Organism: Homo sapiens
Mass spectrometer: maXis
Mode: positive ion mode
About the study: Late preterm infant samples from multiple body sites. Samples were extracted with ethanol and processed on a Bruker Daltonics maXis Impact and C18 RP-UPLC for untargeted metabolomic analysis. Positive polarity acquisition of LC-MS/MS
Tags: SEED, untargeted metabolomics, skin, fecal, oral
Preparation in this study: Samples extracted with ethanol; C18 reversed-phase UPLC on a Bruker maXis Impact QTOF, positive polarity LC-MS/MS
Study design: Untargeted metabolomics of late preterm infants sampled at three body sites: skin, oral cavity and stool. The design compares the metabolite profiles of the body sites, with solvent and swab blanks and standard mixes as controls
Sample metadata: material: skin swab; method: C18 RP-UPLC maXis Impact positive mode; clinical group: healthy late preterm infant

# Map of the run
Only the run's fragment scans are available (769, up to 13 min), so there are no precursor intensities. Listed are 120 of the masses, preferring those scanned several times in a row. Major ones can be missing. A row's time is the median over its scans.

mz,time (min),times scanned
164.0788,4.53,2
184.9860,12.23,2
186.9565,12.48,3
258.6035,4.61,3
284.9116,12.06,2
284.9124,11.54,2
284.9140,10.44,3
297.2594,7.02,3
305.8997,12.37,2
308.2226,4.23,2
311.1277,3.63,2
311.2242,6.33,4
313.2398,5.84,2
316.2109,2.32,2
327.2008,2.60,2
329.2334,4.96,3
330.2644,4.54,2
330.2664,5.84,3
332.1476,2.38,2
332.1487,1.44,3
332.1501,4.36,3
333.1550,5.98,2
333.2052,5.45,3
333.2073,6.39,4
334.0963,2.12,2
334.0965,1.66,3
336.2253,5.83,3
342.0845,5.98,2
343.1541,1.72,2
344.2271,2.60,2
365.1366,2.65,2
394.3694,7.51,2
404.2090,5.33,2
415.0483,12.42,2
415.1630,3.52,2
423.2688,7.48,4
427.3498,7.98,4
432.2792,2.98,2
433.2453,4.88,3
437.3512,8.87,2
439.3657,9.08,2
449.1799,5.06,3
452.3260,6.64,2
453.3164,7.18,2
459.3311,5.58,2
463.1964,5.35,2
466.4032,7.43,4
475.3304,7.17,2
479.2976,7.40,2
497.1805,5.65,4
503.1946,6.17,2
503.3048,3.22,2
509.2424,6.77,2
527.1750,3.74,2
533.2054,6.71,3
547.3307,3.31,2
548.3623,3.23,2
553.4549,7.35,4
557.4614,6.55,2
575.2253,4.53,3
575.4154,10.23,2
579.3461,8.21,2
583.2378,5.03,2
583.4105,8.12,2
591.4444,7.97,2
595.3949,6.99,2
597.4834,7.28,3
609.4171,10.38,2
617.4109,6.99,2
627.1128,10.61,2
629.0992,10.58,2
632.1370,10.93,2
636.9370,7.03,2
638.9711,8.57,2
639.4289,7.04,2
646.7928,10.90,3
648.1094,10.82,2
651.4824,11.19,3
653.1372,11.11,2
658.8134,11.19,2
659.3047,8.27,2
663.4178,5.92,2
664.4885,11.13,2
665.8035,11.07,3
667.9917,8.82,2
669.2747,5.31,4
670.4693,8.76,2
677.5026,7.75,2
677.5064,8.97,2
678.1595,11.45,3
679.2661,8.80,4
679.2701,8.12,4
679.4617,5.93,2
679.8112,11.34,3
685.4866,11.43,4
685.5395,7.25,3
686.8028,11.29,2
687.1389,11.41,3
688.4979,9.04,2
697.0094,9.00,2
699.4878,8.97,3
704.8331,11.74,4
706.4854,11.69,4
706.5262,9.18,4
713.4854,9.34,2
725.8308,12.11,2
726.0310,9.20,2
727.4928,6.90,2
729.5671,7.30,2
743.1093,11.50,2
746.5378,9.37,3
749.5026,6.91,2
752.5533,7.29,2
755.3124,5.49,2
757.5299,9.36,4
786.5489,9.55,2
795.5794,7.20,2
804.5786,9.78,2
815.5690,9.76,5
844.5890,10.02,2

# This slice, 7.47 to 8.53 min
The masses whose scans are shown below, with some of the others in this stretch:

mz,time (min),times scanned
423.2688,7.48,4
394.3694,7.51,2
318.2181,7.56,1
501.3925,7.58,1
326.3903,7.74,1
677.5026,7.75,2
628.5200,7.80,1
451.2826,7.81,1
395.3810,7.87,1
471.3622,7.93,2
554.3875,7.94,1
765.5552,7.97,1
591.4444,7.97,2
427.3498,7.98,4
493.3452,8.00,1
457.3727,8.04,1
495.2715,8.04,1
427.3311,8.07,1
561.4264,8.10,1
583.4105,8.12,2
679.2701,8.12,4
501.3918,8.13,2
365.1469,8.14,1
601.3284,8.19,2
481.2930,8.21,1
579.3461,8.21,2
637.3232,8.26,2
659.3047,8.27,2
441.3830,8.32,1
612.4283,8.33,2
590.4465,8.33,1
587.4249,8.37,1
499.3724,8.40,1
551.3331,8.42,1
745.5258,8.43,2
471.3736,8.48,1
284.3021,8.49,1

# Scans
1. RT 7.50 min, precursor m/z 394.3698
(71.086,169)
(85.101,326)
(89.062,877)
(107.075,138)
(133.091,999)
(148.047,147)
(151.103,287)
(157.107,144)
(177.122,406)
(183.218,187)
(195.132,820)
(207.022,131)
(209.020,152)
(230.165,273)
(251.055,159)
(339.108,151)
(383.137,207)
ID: Low-mass fragments fit 85.101 C6H13+, 71.086 C5H11+. Formula: undetermined. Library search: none.

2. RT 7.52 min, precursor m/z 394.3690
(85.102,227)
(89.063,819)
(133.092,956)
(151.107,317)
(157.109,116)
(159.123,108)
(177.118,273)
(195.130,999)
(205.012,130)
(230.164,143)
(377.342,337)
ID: Mass differences fit NH3 to 377.342. Low-mass fragments fit 85.102 C6H13+. Formula: undetermined. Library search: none.

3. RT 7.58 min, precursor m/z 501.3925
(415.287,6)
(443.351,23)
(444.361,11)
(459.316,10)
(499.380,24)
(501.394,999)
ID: Ranked ion formulas (unconfirmed): C32H53O4+ 0.18. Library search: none.

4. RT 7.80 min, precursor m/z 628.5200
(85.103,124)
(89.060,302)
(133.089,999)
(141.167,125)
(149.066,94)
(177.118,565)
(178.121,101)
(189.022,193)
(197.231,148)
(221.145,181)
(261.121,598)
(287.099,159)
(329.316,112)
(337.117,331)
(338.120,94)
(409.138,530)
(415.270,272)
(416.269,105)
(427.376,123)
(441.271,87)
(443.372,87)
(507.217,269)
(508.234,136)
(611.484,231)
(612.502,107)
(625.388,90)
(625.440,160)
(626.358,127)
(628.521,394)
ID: Low-mass fragments fit 89.060 C4H9O2+, 85.103 C6H13+. Commonly read as 89.060 (polyethylene glycol unit), though other structures fit. Formula: undetermined. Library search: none.

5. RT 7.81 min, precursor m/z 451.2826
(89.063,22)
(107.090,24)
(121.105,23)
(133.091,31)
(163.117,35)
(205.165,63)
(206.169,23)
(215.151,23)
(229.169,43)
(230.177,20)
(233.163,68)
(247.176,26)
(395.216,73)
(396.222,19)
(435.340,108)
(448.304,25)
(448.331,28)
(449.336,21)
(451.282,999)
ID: Composition C27H40NaO4+; not identified further. This ion alone may not settle the call.

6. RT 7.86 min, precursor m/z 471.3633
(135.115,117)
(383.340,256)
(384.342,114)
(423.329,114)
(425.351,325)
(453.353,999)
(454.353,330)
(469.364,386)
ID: Ion formula probably C29H47N2O3+. A better scan would help confirm this.
Annotated peaks: m/z 135.115 C10H15+ | m/z 425.351 C28H45N2O+ (loss of CH2O2) | m/z 453.353 C29H45N2O2+ (loss of H2O)

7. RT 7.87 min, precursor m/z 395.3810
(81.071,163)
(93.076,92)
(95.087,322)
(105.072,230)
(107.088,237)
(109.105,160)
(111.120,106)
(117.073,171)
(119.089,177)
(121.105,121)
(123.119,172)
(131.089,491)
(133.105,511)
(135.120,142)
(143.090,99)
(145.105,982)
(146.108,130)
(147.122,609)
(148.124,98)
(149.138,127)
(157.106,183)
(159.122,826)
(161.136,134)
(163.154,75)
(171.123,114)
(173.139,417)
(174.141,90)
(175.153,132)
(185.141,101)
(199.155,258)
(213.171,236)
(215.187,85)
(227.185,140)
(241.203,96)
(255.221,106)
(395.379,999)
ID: Low-mass fragments fit 163.154 C6H19N4O+, 149.138 C5H17N4O+, 95.087 C7H11+, 81.071 C6H9+. Formula: undetermined. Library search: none.

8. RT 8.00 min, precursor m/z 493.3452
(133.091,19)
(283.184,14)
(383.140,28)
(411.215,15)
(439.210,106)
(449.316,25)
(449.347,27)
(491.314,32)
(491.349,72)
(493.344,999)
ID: Ion formula probably C29H46N2NaO3+. This ion alone may not settle the call.

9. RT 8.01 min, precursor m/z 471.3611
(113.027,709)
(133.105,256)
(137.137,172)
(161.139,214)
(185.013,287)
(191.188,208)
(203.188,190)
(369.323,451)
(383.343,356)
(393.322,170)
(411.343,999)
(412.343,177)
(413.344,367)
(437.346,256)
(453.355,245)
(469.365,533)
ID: Ion formula probably C29H47N2O3+. A better scan would help confirm this.

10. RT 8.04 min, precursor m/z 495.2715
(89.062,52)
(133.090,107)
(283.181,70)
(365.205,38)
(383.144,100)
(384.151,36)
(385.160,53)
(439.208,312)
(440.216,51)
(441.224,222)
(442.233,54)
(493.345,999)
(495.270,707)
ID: Ion formula probably C30H40O4P+. A better scan would help confirm this.

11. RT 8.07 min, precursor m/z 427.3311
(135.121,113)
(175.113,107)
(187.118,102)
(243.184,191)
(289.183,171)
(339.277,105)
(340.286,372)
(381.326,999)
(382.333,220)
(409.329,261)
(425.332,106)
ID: Mass differences fit CH2O2 to 381.326. Ranked ion formulas (unconfirmed): C27H43N2O2+ 0.60; C22H43N4O4+ 0.09. If right, neutral C27H42N2O2, [M+H]+. Assuming C27H43N2O2+: assigned product ions: 381.326 C26H41N2+, 339.277 C23H35N2+, 243.184 C16H23N2+, 175.113 C12H15O+. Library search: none.

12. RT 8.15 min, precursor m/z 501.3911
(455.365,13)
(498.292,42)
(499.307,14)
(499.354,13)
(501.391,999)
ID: Ion formula probably C30H54NaO4+. This ion alone may not settle the call.

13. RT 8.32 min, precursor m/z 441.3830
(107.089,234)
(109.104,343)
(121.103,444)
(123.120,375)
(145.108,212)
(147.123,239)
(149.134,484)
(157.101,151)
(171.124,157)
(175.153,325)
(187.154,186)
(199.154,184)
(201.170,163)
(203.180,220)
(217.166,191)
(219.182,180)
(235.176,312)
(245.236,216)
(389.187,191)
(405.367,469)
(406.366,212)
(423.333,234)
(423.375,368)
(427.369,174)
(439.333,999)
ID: Mass differences fit H2O to 423.375. Low-mass fragments fit 149.134 C11H17+, 121.103 C9H13+. Formula: undetermined. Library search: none.

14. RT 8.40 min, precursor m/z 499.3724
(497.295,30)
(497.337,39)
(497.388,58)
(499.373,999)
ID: Ion formula probably C30H52NaO4+. A better scan would help confirm this.

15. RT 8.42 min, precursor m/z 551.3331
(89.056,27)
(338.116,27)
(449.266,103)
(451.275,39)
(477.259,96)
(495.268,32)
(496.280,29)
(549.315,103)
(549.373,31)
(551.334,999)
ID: Ion formula probably C33H44FN2O4+. A better scan would help confirm this.
Candidates for C33H43FN2O4 [M+H]+, with the chance of each: Cc1nc2c(cc(C3CCC(C)(C)CC3)n2C)c(-c2cc(F)c3c(c2C)CCCO3)c1C(OC(C)(C)C)C(=O)O (0.27) | other (0.73)
Annotated peaks: m/z 338.116 C20H17FNO3+ | m/z 449.266 C29H37O4+ (loss of C4H7FN2) | m/z 477.259 C29H34FN2O3+ (loss of C4H10O) | m/z 495.268 C29H36FN2O4+ (loss of C4H8) | m/z 551.334 precursor

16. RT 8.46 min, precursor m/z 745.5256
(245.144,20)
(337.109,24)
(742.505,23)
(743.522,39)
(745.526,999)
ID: Ion formula probably C38H79KN2O7P+. This ion alone may not settle the call.

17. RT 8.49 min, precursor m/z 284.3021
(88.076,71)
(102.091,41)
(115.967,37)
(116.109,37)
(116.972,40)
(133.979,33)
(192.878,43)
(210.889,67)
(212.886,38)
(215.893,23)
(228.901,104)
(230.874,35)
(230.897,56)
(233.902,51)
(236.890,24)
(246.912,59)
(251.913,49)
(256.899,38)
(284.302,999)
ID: Likely inorganic or metal-containing ion. A better scan would help confirm this.

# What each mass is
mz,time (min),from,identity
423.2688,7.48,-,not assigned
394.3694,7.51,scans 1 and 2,not assigned
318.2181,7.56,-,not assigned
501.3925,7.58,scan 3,not assigned
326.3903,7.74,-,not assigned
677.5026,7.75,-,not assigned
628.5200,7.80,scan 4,not assigned
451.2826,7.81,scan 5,probably C27H40NaO4+
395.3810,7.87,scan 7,not assigned
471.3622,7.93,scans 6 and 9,tentatively C29H47N2O3+
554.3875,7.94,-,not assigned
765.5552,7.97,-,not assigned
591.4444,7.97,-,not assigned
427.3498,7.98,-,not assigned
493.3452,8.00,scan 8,tentatively C29H46N2NaO3+
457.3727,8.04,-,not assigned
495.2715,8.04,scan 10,tentatively C30H40O4P+
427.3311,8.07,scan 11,not assigned
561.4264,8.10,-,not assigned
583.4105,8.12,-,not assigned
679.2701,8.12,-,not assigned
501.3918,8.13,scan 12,tentatively C30H54NaO4+
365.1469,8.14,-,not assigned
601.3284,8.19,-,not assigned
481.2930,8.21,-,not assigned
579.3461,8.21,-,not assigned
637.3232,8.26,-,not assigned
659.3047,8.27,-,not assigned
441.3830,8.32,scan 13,not assigned
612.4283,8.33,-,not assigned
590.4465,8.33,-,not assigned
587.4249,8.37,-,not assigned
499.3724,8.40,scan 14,tentatively C30H52NaO4+
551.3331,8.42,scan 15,tentatively C33H44FN2O4+
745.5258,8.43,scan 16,tentatively C38H79KN2O7P+
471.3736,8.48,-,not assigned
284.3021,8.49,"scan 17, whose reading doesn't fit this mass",not assigned